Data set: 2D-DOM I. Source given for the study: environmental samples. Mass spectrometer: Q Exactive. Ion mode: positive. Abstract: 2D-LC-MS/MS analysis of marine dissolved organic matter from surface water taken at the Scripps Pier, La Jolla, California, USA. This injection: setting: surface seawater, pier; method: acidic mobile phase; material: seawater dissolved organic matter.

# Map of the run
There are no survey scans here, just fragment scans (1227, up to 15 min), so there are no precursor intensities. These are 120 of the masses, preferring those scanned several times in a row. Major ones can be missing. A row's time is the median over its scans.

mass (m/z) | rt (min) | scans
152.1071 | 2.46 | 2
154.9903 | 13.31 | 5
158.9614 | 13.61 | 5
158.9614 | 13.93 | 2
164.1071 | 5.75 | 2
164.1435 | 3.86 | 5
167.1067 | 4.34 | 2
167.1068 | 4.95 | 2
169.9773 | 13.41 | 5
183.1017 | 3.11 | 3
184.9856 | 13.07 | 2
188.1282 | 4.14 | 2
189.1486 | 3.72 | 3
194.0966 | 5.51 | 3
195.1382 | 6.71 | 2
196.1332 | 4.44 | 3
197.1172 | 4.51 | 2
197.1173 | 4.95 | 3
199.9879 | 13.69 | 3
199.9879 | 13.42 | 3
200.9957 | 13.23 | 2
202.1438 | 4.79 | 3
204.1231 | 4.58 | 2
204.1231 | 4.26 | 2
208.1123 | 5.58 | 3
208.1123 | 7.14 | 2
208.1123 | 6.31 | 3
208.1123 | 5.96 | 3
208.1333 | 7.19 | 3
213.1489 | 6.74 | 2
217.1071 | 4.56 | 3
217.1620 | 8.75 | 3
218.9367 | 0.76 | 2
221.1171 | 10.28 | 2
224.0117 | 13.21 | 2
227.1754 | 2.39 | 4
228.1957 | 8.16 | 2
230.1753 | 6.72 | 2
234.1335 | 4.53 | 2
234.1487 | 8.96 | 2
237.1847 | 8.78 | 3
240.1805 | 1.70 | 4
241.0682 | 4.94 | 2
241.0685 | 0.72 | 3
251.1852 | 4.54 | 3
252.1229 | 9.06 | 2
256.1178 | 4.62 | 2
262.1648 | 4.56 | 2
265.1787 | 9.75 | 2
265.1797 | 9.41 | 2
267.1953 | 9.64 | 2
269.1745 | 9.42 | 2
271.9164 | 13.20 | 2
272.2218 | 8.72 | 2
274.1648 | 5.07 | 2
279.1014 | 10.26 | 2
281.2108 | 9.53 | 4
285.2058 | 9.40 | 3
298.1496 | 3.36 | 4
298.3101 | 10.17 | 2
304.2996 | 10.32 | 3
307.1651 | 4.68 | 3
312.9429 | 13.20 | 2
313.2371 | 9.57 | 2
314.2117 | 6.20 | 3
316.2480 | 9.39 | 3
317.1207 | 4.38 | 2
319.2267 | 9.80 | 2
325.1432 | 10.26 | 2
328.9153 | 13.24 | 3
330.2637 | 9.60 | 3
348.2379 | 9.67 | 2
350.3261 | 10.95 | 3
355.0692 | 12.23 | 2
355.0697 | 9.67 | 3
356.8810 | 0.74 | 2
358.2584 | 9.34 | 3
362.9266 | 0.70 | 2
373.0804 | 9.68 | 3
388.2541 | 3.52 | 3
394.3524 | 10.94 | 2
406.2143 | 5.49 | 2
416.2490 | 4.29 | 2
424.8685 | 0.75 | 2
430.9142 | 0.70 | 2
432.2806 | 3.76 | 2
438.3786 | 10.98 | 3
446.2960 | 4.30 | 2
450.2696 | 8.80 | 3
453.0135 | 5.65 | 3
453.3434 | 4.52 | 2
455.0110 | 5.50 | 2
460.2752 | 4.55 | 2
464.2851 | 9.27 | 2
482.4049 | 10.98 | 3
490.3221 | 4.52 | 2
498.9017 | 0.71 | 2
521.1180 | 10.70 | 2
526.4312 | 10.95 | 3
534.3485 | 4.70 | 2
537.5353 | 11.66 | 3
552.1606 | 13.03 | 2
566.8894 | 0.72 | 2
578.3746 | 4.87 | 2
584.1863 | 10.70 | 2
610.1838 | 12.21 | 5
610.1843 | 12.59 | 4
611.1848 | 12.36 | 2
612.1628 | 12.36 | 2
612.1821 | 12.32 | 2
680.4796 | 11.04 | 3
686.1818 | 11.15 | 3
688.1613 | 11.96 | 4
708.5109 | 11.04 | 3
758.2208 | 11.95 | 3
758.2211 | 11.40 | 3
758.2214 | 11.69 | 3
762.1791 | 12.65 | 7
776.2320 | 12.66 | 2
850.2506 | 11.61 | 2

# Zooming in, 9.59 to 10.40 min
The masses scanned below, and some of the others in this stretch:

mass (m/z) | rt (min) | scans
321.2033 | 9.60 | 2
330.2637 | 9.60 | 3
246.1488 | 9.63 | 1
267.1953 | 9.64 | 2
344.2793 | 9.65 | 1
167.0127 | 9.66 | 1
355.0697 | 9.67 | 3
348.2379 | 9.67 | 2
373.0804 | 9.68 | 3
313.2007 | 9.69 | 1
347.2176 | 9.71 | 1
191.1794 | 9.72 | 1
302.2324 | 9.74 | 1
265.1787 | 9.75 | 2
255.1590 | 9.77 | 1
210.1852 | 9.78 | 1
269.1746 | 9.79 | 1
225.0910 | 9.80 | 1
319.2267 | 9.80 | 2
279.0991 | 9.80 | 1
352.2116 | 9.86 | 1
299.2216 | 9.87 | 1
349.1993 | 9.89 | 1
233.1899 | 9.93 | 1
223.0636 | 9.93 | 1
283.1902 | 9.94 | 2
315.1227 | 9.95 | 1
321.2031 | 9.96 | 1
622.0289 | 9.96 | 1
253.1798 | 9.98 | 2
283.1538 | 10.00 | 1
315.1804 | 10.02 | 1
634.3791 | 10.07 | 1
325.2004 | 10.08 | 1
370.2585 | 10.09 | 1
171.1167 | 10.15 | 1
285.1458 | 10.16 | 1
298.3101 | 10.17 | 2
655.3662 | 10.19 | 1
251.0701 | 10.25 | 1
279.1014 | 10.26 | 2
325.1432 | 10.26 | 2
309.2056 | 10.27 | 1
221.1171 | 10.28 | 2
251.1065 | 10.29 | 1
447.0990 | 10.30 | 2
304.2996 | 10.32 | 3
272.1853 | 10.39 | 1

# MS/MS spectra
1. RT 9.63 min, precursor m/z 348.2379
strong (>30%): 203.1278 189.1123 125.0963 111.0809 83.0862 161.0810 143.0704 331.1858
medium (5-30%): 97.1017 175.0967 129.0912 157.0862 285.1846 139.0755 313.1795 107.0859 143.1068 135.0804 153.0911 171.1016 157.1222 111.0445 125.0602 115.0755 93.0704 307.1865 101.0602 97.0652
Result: Likely formula C17H30O6 ([M+NH4]+, ion C17H34NO6+). (p = 0.81). Class: Fatty Acyls.
Chance of each structure for C17H30O6 [M+NH4]+:
  0.11 O=C(O)CCCCCCCOC(=O)CCCCCCCC(=O)O (in silico)
  0.89 other
Peak assignments:
  203.1278 = C10H19O4+ loss of C7H15NO2
  189.1123 = C9H17O4+ loss of C8H17NO2
  175.0967 = C8H15O4+ loss of C9H19NO2
  171.1016 = C9H15O3+ loss of C8H19NO3
  161.0810 = C7H13O4+ loss of C10H21NO2
  157.1222 = C9H17O2+ loss of C8H17NO4
  157.0862 = C8H13O3+ loss of C9H21NO3
  153.0911 = C9H13O2+
  143.1068 = C8H15O2+
  143.0704 = C7H11O3+
  139.0755 = C8H11O2+
  135.0804 = C9H11O+
  129.0912 = C7H13O2+
  125.0963 = C8H13O+
  125.0602 = C7H9O2+
  115.0755 = C6H11O2+
  111.0809 = C7H11O+
  111.0445 = C6H7O2+
  107.0859 = C8H11+
  101.0602 = C5H9O2+
  97.1017 = C7H13+
  97.0652 = C6H9O+
  93.0704 = C7H9+
  83.0862 = C6H11+

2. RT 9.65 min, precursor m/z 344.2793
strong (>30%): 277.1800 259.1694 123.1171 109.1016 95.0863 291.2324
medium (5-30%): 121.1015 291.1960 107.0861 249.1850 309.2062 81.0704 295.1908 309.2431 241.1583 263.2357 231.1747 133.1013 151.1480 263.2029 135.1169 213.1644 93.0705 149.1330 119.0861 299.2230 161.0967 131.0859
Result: Likely formula C19H34O4 ([M+NH4]+, ion C19H38NO4+). (p = 0.92).
Peak assignments:
  309.2431 = C19H33O3+ loss of H2O + NH3
  299.2230 = C17H31O4+ loss of C2H7N
  291.2324 = C19H31O2+ loss of 2 H2O + NH3
  249.1850 = C16H25O2+
  231.1747 = C16H23O+
  213.1644 = C16H21+
  161.0967 = C11H13O+
  151.1480 = C11H19+ loss of C8H19NO4
  149.1330 = C11H17+
  135.1169 = C10H15+
  133.1013 = C10H13+
  131.0859 = C10H11+
  123.1171 = C9H15+
  121.1015 = C9H13+
  119.0861 = C9H11+
  109.1016 = C8H13+
  107.0861 = C8H11+
  95.0863 = C7H11+
  93.0705 = C7H9+
  81.0704 = C6H9+

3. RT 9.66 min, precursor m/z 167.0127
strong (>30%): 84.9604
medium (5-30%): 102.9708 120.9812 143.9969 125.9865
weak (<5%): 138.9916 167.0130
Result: Likely inorganic or metal-containing ion. (p = 0.80)

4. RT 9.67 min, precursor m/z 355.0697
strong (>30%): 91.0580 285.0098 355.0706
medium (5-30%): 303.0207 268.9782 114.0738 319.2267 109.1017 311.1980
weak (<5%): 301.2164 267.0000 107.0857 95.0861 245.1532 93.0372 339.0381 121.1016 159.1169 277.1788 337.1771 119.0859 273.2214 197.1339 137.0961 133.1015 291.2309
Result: Likely siloxane background ion. This scan alone may not settle the call. (p = 0.93)

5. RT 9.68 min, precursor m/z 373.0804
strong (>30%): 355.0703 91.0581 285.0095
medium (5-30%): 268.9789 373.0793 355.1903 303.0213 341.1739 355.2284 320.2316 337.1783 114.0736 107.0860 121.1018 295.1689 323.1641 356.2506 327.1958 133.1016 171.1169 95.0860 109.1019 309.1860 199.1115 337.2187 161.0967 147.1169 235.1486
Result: Likely siloxane background ion. This scan alone may not settle the call. (p = 0.93)

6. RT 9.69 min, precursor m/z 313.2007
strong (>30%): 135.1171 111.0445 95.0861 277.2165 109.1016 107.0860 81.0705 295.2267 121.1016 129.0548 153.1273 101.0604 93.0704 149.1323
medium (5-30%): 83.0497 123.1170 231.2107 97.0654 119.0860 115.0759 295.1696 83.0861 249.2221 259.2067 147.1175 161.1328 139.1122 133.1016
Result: Best ion formula, uncertain: C17H29O5+. (p = 0.81).
Peak assignments:
  161.1328 = C12H17+ loss of C5H12O5
  153.1273 = C10H17O+ loss of C7H12O4
  149.1323 = C11H17+ loss of C6H12O5
  147.1175 = C11H15+ loss of C6H14O5
  139.1122 = C9H15O+ loss of C8H14O4
  135.1171 = C10H15+ loss of C7H14O5
  133.1016 = C10H13+ loss of C7H16O5
  129.0548 = C6H9O3+ loss of C11H20O2
  123.1170 = C9H15+ loss of C8H14O5
  121.1016 = C9H13+ loss of C8H16O5
  119.0860 = C9H11+ loss of C8H18O5
  115.0759 = C6H11O2+ loss of C11H18O3
  111.0445 = C6H7O2+
  109.1016 = C8H13+
  107.0860 = C8H11+
  101.0604 = C5H9O2+
  97.0654 = C6H9O+
  95.0861 = C7H11+
  93.0704 = C7H9+
  83.0861 = C6H11+
  83.0497 = C5H7O+
  81.0705 = C6H9+

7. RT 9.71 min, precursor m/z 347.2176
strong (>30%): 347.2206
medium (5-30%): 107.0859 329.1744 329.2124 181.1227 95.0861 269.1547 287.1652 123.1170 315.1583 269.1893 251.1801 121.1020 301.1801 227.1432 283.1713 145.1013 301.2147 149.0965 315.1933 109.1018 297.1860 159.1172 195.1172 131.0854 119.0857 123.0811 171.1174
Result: Precursor loses CH4O to 315.1933. Small ions: 171.1174 C13H15+, 145.1013 C11H13+, 131.0854 C10H11+, 123.1170 C9H15+, 123.0811 C8H11O+, 119.0857 C9H11+, 109.1018 C8H13+, 107.0859 C8H11+, 95.0861 C7H11+.

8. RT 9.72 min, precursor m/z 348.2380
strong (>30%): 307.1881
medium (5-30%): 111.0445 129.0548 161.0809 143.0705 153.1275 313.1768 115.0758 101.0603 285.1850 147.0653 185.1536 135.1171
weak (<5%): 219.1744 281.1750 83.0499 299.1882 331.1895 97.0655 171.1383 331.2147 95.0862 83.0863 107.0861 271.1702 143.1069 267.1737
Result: Likely formula C17H30O6 ([M+NH4]+, ion C17H34NO6+). Some main peaks are unassigned, so the spectrum may be mixed.

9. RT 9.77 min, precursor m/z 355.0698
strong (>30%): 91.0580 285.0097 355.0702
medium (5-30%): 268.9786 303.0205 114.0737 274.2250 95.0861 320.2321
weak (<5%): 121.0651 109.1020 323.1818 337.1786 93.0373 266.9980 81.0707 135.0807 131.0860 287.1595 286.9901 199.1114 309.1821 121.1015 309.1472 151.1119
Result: Likely siloxane background ion. This scan alone may not settle the call. (p = 0.93)

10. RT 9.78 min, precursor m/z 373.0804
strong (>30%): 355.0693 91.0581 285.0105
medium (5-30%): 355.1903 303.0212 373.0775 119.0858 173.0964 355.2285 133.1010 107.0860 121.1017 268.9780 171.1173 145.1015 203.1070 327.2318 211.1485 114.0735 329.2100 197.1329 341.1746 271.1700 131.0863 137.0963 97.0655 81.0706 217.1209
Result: Small ions: 171.1173 C13H15+, 145.1015 C11H13+, 137.0963 C9H13O+, 133.1010 C10H13+, 121.1017 C9H13+, 119.0858 C9H11+, 107.0860 C8H11+.

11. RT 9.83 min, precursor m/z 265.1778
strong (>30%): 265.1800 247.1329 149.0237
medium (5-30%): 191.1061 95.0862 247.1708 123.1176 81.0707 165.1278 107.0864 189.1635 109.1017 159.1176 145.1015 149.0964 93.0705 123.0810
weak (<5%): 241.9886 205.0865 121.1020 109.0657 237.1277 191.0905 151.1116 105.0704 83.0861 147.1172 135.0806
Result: Small ions: 151.1116 C10H15O+, 109.1017 C8H13+, 95.0862 C7H11+, 83.0861 C6H11+.

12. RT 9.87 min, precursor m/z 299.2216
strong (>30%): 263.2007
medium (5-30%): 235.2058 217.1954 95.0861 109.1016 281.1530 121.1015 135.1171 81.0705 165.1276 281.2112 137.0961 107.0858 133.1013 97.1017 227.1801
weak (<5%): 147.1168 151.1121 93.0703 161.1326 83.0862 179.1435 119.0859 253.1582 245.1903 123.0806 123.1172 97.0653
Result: The ion is C17H31O4+. (p = 1.00).
Peak assignments:
  281.2112 = C17H29O3+ loss of H2O
  263.2007 = C17H27O2+ loss of 2 H2O
  235.2058 = C16H27O+ loss of CH2O2 + H2O
  227.1801 = C17H23+
  217.1954 = C16H25+
  179.1435 = C12H19O+ loss of C5H12O3
  165.1276 = C11H17O+ loss of C6H14O3
  161.1326 = C12H17+
  151.1121 = C10H15O+ loss of C7H16O3
  147.1168 = C11H15+
  137.0961 = C9H13O+ loss of C8H18O3
  135.1171 = C10H15+ loss of C7H16O4
  133.1013 = C10H13+
  121.1015 = C9H13+ loss of C8H18O4
  109.1016 = C8H13+ loss of C9H18O4
  107.0858 = C8H11+ loss of C9H20O4
  97.1017 = C7H13+
  95.0861 = C7H11+
  93.0703 = C7H9+
  83.0862 = C6H11+
  81.0705 = C6H9+

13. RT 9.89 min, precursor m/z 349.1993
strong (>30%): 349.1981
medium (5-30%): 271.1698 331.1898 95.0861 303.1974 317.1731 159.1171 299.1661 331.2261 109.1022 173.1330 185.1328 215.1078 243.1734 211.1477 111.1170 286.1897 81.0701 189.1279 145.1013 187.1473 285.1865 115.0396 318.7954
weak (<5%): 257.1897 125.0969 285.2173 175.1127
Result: Precursor loses H2O to 331.1898, CH4O to 317.1731, C6H10O5 to 187.1473. Small ions: 173.1330 C13H17+, 159.1171 C12H15+, 145.1013 C11H13+, 115.0396 C5H7O3+, 111.1170 C8H15+, 95.0861 C7H11+, 81.0701 C6H9+.

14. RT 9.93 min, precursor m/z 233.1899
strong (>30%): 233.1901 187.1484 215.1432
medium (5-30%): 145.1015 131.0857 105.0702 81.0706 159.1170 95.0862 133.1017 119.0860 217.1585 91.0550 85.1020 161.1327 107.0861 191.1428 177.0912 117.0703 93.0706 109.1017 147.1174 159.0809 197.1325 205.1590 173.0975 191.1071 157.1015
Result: Likely formula C16H24O ([M+H]+, ion C16H25O+). (p = 0.82).
Peak assignments:
  233.1901 = C16H25O+ precursor
  217.1585 = C15H21O+ loss of CH4
  205.1590 = C14H21O+ loss of C2H4
  191.1428 = C13H19O+ loss of C3H6
  187.1484 = C14H19+ loss of C2H6O
  161.1327 = C12H17+ loss of C4H8O
  159.1170 = C12H15+ loss of C4H10O
  147.1174 = C11H15+ loss of C5H10O
  145.1015 = C11H13+ loss of C5H12O
  133.1017 = C10H13+ loss of C6H12O
  131.0857 = C10H11+ loss of C6H14O
  119.0860 = C9H11+ loss of C7H14O
  117.0703 = C9H9+ loss of C7H16O
  109.1017 = C8H13+ loss of C8H12O
  107.0861 = C8H11+ loss of C8H14O
  105.0702 = C8H9+ loss of C8H16O
  95.0862 = C7H11+ loss of C9H14O
  93.0706 = C7H9+ loss of C9H16O
  91.0550 = C7H7+ loss of C9H18O
  85.1020 = C6H13+ loss of C10H12O
  81.0706 = C6H9+ loss of C10H16O

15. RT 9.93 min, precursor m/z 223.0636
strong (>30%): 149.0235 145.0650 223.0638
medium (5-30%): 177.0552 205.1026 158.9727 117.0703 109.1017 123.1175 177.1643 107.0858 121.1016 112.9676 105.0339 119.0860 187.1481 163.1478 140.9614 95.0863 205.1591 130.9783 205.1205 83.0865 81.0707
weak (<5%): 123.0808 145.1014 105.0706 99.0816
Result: Small ions: 119.0860 C9H11+, 117.0703 C9H9+, 107.0858 C8H11+.

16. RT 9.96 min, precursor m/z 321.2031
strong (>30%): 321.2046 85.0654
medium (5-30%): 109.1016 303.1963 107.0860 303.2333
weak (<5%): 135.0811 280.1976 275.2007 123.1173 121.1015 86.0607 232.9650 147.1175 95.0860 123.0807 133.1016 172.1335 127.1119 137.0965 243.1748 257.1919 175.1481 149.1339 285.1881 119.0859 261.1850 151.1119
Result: Best ion formula, uncertain: C17H30NaO4+. This ion alone may not settle the call. (p = 0.88).
Peak assignments:
  321.2046 = C17H30NaO4+ precursor
  261.1850 = C17H25O2+
  243.1748 = C17H23O+
  175.1481 = C13H19+
  151.1119 = C10H15O+ loss of C7H15NaO3
  147.1175 = C11H15+
  137.0965 = C9H13O+ loss of C8H17NaO3
  135.0811 = C9H11O+
  133.1016 = C10H13+
  127.1119 = C8H15O+ loss of C9H15NaO3
  123.1173 = C9H15+ loss of C8H15NaO4
  123.0807 = C8H11O+ loss of C9H19NaO3
  121.1015 = C9H13+
  119.0859 = C9H11+
  109.1016 = C8H13+
  107.0860 = C8H11+
  95.0860 = C7H11+
  85.0654 = C5H9O+

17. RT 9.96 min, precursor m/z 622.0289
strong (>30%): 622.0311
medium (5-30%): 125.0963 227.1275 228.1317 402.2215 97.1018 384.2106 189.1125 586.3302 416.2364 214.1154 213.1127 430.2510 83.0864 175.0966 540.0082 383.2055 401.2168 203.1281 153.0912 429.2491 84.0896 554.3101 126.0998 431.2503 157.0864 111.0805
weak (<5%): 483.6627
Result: Small ions: 157.0864 C8H13O3+, 125.0963 C8H13O+, 111.0805 C7H11O+, 97.1018 C7H13+.

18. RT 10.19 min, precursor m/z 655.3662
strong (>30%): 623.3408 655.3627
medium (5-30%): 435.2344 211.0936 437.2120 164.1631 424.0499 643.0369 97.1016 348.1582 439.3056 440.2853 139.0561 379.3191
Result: Precursor loses CH4O to 623.3408. Small ions: 97.1016 C7H13+.

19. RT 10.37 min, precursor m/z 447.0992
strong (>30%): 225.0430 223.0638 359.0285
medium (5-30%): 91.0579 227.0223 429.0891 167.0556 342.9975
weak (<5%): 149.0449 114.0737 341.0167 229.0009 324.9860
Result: Likely siloxane background ion. (p = 0.95)

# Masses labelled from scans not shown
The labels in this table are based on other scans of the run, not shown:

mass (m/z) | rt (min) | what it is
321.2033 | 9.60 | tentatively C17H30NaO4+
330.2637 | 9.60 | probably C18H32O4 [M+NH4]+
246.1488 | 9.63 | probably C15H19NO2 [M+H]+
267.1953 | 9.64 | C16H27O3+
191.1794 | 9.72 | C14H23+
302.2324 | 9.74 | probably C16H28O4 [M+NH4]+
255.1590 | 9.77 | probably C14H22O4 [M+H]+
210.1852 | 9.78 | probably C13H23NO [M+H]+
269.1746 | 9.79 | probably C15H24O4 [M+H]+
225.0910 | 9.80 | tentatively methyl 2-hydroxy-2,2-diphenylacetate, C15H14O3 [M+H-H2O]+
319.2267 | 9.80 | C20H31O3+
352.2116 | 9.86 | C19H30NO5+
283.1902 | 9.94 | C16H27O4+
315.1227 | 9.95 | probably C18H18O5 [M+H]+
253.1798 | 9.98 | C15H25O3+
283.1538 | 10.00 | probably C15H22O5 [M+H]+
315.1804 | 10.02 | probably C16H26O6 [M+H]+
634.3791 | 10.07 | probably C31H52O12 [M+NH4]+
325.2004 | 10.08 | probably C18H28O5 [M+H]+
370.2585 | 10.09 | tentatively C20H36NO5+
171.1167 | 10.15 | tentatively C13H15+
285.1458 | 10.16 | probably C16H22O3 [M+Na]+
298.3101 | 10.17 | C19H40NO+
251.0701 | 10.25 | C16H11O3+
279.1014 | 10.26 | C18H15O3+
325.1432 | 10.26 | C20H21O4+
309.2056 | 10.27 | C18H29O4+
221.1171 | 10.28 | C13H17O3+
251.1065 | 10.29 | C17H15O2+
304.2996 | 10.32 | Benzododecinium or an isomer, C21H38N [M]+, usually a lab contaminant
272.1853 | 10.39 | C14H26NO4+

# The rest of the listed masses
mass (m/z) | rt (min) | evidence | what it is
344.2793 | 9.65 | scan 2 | probably C19H34O4 [M+NH4]+
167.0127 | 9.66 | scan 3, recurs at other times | probably an inorganic or metal-containing ion (perhaps background, or a peak's tail)
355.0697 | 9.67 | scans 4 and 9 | probably a siloxane background ion
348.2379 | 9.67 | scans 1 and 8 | probably C17H30O6 [M+NH4]+
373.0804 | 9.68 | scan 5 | probably a siloxane background ion
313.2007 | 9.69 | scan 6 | tentatively C17H29O5+
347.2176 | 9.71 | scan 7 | unlabelled
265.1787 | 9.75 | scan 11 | unlabelled
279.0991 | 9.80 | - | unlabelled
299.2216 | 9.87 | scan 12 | C17H31O4+
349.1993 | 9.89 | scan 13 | unlabelled
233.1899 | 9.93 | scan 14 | probably C16H24O [M+H]+
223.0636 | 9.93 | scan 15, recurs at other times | unlabelled (perhaps background, or a peak's tail)
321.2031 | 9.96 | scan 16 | tentatively C17H30NaO4+
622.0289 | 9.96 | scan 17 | unlabelled
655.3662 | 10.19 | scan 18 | unlabelled
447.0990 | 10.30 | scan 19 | probably a siloxane background ion